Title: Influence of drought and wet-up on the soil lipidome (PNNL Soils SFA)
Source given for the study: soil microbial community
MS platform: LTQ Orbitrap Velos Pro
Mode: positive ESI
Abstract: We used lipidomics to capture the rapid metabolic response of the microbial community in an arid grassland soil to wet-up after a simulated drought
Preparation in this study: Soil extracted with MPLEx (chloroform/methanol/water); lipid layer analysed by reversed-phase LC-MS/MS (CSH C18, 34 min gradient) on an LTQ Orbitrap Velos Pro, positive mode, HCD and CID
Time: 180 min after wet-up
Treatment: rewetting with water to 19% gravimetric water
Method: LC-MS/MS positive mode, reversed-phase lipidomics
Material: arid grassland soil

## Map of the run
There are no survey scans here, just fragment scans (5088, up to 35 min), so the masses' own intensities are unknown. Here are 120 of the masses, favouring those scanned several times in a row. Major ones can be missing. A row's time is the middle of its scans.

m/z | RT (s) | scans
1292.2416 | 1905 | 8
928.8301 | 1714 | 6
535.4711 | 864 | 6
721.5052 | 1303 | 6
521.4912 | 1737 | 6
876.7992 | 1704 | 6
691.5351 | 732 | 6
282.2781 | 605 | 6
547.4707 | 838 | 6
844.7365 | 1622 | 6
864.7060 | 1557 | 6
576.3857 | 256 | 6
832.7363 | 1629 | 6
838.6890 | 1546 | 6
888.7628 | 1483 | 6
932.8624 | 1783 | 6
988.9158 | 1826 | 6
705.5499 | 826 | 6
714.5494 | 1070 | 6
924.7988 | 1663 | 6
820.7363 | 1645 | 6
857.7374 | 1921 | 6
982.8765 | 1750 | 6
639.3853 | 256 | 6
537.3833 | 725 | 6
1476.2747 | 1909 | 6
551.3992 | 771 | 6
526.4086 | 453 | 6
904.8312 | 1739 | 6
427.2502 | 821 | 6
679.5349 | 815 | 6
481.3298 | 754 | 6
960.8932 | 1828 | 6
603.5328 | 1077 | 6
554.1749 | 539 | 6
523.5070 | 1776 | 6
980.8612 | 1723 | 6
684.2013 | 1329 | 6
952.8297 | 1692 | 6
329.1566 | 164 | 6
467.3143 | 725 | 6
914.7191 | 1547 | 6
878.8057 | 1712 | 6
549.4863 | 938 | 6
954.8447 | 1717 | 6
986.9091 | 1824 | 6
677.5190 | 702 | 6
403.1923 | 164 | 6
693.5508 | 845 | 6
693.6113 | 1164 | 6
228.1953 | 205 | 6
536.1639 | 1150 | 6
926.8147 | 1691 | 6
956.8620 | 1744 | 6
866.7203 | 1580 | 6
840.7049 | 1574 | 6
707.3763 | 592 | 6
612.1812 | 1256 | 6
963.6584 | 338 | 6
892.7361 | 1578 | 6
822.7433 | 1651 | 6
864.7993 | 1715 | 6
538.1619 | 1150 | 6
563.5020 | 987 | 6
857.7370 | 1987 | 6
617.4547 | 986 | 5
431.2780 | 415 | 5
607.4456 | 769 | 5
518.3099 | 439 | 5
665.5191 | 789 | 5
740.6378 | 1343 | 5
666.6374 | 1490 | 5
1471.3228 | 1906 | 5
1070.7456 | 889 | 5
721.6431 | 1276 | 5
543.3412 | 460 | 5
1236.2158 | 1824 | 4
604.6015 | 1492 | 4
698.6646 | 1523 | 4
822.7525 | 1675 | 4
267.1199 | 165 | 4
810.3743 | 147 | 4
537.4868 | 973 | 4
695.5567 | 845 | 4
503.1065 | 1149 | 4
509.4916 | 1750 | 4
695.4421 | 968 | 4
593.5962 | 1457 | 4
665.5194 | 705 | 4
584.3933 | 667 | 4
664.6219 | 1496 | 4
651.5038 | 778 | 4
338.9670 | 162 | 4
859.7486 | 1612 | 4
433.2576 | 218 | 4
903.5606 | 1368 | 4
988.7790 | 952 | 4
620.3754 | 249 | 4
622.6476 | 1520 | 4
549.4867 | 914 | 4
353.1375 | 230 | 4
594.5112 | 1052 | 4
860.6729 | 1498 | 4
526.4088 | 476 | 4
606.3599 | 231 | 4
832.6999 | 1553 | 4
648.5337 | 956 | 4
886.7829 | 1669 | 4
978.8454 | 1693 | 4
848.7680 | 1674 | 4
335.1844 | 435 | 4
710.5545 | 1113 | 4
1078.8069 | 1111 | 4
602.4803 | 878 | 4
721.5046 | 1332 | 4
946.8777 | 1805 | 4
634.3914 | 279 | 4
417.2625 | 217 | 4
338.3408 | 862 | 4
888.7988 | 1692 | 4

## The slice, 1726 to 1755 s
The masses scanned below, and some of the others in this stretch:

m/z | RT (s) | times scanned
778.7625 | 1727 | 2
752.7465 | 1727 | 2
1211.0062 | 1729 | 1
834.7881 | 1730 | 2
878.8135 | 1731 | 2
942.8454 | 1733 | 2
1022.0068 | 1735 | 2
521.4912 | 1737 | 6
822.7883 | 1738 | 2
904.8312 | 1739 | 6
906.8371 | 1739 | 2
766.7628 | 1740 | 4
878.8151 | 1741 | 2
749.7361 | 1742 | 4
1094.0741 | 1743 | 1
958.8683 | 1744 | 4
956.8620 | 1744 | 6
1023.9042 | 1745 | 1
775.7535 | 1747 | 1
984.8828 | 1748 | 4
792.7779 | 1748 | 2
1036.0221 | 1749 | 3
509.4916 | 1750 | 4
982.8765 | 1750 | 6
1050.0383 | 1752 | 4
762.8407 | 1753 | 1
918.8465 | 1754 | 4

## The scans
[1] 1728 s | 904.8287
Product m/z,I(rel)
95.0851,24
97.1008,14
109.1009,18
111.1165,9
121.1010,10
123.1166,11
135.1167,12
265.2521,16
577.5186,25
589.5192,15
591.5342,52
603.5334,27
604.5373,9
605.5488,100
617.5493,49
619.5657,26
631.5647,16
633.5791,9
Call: Lipid: TG 54:2 (C57H106O6, [M+NH4]+). Sum composition; the individual chains are not resolved.
Assigned peaks: 95.0851 C7H11+ | 97.1008 C7H13+ | 109.1009 C8H13+ | 111.1165 C8H15+ | 121.1010 C9H13+ | 123.1166 C9H15+ | 135.1167 C10H15+ | 265.2521 C18H33O+ | 577.5186 C37H69O4+ | 589.5192 C38H69O4+ | 591.5342 C38H71O4+ | 603.5334 C39H71O4+ | 605.5488 C39H73O4+ | 617.5493 C40H73O4+ | 619.5657 C40H75O4+ | 631.5647 C41H75O4+ | 633.5791 C41H77O4+

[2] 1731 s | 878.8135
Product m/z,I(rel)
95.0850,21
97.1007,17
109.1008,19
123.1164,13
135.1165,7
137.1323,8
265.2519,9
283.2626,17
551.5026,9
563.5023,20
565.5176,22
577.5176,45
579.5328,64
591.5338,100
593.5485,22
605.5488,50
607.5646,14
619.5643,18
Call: Lipid: TG 52:1 (C55H104O6, [M+NH4]+).
Assigned peaks: 95.0850 C7H11+ | 97.1007 C7H13+ | 109.1008 C8H13+ | 123.1164 C9H15+ | 135.1165 C10H15+ | 137.1323 C10H17+ | 265.2519 C18H33O+ | 283.2626 C18H35O2+ | 551.5026 C35H67O4+ | 563.5023 C36H67O4+ | 565.5176 C36H69O4+ | 577.5176 C37H69O4+ | 579.5328 C37H71O4+ | 591.5338 C38H71O4+ | 593.5485 C38H73O4+ | 605.5488 C39H73O4+ | 607.5646 C39H75O4+ | 619.5643 C40H75O4+

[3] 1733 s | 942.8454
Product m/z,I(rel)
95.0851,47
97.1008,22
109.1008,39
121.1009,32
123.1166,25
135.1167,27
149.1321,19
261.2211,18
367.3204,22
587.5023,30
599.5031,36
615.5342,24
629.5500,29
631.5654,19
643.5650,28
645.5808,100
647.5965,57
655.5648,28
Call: [M+NH4]+ of TG 57:4, C60H108O6 (rule-based lipid annotation). Only the total of carbons and double bonds is known.
Assigned peaks: 95.0851 C7H11+ | 97.1008 C7H13+ | 109.1008 C8H13+ | 121.1009 C9H13+ | 123.1166 C9H15+ | 135.1167 C10H15+ | 149.1321 C11H17+ | 261.2211 C18H29O+ | 367.3204 C23H43O3+ | 587.5023 C38H67O4+ | 599.5031 C39H67O4+ | 615.5342 C40H71O4+ | 629.5500 C41H73O4+ | 631.5654 C41H75O4+ | 643.5650 C42H75O4+ | 645.5808 C42H77O4+ | 647.5965 C42H79O4+ | 655.5648 C43H75O4+

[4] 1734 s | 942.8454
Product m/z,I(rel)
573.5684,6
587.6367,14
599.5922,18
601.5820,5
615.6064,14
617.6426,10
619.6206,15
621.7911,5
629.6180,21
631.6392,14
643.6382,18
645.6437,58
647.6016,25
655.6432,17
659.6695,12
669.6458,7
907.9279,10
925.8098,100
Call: The ion is C60H112NO6+.

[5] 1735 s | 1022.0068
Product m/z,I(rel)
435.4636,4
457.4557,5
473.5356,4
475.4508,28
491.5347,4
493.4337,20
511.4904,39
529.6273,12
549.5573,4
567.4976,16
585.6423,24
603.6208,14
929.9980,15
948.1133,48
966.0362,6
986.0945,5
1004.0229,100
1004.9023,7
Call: Tentative composition C66H133O6+. This scan alone may not settle the call. Some main peaks are unassigned, so the spectrum may be mixed.

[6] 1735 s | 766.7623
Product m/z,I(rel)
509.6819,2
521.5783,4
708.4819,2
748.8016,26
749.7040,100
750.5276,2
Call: Tentative composition C49H100NO4+. This scan alone may not settle the call. Some main peaks are unassigned, so the spectrum may be mixed.

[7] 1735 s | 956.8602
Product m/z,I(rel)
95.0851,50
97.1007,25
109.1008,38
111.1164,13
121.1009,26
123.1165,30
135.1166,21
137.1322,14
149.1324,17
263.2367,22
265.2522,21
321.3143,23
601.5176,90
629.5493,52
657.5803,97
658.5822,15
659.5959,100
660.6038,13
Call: Lipid: TG 58:4 (C61H110O6, [M+NH4]+). Only the total of carbons and double bonds is known.
Assigned peaks: 95.0851 C7H11+ | 97.1007 C7H13+ | 109.1008 C8H13+ | 111.1164 C8H15+ | 121.1009 C9H13+ | 123.1165 C9H15+ | 135.1166 C10H15+ | 137.1322 C10H17+ | 149.1324 C11H17+ | 263.2367 C18H31O+ | 265.2522 C18H33O+ | 321.3143 C22H41O+ | 601.5176 C39H69O4+ | 629.5493 C41H73O4+ | 657.5803 C43H77O4+ | 659.5959 C43H79O4+ | 660.6038 C43H80O4+•

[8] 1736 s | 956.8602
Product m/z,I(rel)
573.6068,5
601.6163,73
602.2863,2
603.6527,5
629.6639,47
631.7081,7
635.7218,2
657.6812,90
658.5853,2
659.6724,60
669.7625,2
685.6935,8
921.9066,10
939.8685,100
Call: Tentative composition C61H114NO6+.

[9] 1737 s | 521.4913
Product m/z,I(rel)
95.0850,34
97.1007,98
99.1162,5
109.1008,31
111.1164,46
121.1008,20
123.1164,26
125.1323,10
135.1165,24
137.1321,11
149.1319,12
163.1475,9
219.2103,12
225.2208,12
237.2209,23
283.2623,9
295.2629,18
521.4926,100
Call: Level 4: C34H65O3+.
Assigned peaks: 95.0850 C7H11+ | 97.1007 C7H13+ | 99.1162 C7H15+ | 109.1008 C8H13+ | 111.1164 C8H15+ | 121.1008 C9H13+ | 123.1164 C9H15+ | 125.1323 C9H17+ | 135.1165 C10H15+ | 137.1321 C10H17+ | 149.1319 C11H17+ | 163.1475 C12H19+ | 219.2103 C16H27+ | 225.2208 C15H29O+ | 237.2209 C16H29O+ | 283.2623 C18H35O2+ | 295.2629 C19H35O2+ | 521.4926 precursor

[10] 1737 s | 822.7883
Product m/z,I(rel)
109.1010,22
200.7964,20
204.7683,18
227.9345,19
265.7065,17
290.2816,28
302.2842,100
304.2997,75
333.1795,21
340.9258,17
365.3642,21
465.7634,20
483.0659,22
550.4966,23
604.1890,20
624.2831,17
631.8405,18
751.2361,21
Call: Tentative composition C52H104NO5+.

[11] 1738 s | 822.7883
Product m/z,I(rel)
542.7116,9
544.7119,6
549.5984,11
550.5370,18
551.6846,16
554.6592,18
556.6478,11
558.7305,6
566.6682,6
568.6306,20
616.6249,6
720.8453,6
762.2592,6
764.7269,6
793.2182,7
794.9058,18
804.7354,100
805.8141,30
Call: Tentative composition C52H104NO5+.

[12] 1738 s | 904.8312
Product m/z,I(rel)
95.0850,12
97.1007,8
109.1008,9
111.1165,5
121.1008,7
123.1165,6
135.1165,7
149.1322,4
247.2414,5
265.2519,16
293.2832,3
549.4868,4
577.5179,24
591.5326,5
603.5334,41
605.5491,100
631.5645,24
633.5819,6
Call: [M+NH4]+ of TG 54:2, C57H106O6 (rule-based lipid annotation).
Assigned peaks: 95.0850 C7H11+ | 97.1007 C7H13+ | 109.1008 C8H13+ | 111.1165 C8H15+ | 121.1008 C9H13+ | 123.1165 C9H15+ | 135.1165 C10H15+ | 149.1322 C11H17+ | 247.2414 C18H31+ | 265.2519 C18H33O+ | 577.5179 C37H69O4+ | 591.5326 C38H71O4+ | 603.5334 C39H71O4+ | 605.5491 C39H73O4+ | 631.5645 C41H75O4+ | 633.5819 C41H77O4+

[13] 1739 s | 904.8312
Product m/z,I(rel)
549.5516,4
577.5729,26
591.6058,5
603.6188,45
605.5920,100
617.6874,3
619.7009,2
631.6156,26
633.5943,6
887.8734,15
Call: The ion is C57H110NO6+. This scan alone may not settle the call.

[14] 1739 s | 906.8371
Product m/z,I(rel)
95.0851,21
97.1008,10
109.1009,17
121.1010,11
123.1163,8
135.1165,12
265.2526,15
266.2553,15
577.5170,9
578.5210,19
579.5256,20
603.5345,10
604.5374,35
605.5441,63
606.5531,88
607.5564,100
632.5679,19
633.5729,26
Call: Tentative composition C57H110NO6+. The selected precursor is its M+2 isotope peak.

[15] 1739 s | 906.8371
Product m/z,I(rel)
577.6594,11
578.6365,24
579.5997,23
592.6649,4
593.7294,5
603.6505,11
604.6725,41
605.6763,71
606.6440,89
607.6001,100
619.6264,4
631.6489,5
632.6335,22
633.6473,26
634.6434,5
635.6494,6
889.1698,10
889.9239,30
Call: The ion is C57H110NO6+. The selected precursor is its M+2 isotope peak.

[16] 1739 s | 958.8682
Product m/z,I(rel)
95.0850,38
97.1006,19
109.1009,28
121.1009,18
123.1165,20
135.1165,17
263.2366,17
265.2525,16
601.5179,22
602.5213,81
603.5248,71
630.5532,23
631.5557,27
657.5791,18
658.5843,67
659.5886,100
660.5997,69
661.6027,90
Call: Tentative composition C61H114NO6+. The selected precursor is its M+2 isotope peak.

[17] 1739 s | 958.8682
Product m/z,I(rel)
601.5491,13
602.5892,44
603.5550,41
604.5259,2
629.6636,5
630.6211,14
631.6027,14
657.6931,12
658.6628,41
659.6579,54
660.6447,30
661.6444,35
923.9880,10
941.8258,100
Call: Tentative composition C61H114NO6+. The selected precursor is its M+2 isotope peak.

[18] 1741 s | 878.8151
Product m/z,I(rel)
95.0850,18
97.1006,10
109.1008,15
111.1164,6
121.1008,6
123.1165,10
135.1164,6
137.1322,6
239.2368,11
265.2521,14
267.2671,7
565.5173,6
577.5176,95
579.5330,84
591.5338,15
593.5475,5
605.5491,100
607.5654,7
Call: [M+NH4]+ of TG 52:1, C55H104O6 (rule-based lipid annotation).
Assigned peaks: 95.0850 C7H11+ | 97.1006 C7H13+ | 109.1008 C8H13+ | 111.1164 C8H15+ | 121.1008 C9H13+ | 123.1165 C9H15+ | 135.1164 C10H15+ | 137.1322 C10H17+ | 239.2368 C16H31O+ | 265.2521 C18H33O+ | 267.2671 C18H35O+ | 565.5173 C36H69O4+ | 577.5176 C37H69O4+ | 579.5330 C37H71O4+ | 591.5338 C38H71O4+ | 593.5475 C38H73O4+ | 605.5491 C39H73O4+ | 607.5654 C39H75O4+

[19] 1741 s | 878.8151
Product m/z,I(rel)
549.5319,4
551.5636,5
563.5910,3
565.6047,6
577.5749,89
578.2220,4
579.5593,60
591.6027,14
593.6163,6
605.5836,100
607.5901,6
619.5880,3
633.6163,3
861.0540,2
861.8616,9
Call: Tentative composition C55H108NO6+. Likely class: Glycerolipids.
Assigned peaks: 605.5836 C40H77O3+

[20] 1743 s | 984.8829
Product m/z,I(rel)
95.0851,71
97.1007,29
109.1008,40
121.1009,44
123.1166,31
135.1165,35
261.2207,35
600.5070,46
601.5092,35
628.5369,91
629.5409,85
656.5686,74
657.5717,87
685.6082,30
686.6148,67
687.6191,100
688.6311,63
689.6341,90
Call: Tentative composition C63H116NO6+. The selected precursor is its M+2 isotope peak.

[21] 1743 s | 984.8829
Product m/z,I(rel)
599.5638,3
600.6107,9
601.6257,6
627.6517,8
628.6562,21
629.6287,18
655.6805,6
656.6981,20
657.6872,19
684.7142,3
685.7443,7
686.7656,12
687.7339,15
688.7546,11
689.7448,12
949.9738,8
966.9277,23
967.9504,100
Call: Tentative composition C63H116NO6+. The selected precursor is its M+2 isotope peak.

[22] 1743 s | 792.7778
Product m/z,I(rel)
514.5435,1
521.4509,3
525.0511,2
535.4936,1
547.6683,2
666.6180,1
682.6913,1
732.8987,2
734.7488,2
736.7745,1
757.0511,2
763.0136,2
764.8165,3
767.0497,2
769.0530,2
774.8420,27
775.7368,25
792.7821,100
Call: Tentative composition C51H102NO4+. This scan alone may not settle the call.

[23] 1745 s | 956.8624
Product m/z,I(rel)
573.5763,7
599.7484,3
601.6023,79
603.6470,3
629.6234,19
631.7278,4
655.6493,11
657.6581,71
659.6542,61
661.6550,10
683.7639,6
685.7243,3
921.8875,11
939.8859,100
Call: Tentative composition C61H114NO6+.

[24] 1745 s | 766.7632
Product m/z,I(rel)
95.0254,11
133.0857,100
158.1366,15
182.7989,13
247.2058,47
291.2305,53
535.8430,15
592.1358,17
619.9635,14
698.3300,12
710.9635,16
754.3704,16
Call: Tentative composition C49H100NO4+.
Assigned peaks: 247.2058 C17H27O+ | 291.2305 C19H31O2+

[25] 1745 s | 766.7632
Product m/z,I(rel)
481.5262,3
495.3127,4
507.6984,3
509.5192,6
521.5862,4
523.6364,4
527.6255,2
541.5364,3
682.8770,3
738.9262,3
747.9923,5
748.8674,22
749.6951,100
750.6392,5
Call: Tentative composition C49H100NO4+. This scan alone may not settle the call. Some main peaks are unassigned, so the spectrum may be mixed.

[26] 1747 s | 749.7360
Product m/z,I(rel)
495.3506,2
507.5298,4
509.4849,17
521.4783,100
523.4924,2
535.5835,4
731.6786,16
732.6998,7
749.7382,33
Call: Tentative composition C49H97O4+. This scan alone may not settle the call. Some main peaks are unassigned, so the spectrum may be mixed.

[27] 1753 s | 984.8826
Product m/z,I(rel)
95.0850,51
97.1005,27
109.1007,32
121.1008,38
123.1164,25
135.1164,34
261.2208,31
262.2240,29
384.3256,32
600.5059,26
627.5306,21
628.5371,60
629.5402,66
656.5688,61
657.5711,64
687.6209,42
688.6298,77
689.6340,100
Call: Tentative composition C63H116NO6+. The selected precursor is its M+2 isotope peak.

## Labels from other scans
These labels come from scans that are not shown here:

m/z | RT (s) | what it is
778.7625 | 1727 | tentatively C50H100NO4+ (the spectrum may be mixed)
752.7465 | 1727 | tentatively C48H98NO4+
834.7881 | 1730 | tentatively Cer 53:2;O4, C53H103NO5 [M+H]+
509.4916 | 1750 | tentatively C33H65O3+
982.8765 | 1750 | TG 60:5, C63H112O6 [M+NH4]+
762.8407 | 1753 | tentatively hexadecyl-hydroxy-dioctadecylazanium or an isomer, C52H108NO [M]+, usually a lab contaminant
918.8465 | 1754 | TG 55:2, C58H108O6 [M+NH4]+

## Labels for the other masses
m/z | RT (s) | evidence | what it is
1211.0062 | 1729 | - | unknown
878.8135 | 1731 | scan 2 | TG 52:1, C55H104O6 [M+NH4]+
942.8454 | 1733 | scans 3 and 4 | TG 57:4, C60H108O6 [M+NH4]+
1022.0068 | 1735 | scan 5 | tentatively C66H133O6+ (the spectrum may be mixed)
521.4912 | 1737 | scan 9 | C34H65O3+
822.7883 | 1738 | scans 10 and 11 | tentatively C52H104NO5+
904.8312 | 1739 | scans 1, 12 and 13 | TG 54:2, C57H106O6 [M+NH4]+
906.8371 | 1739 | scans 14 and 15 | perhaps an isotope peak of C57H110NO6+
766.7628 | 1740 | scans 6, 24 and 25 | tentatively C49H100NO4+ (the spectrum may be mixed)
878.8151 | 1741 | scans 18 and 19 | TG 52:1, C55H104O6 [M+NH4]+
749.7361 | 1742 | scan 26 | tentatively C49H97O4+ (the spectrum may be mixed)
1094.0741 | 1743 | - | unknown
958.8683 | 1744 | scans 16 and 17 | perhaps an isotope peak of C61H114NO6+
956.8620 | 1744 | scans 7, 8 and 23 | TG 58:4, C61H110O6 [M+NH4]+
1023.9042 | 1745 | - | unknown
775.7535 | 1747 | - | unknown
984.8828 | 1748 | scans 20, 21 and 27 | perhaps an isotope peak of C63H116NO6+
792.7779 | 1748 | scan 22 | tentatively C51H102NO4+
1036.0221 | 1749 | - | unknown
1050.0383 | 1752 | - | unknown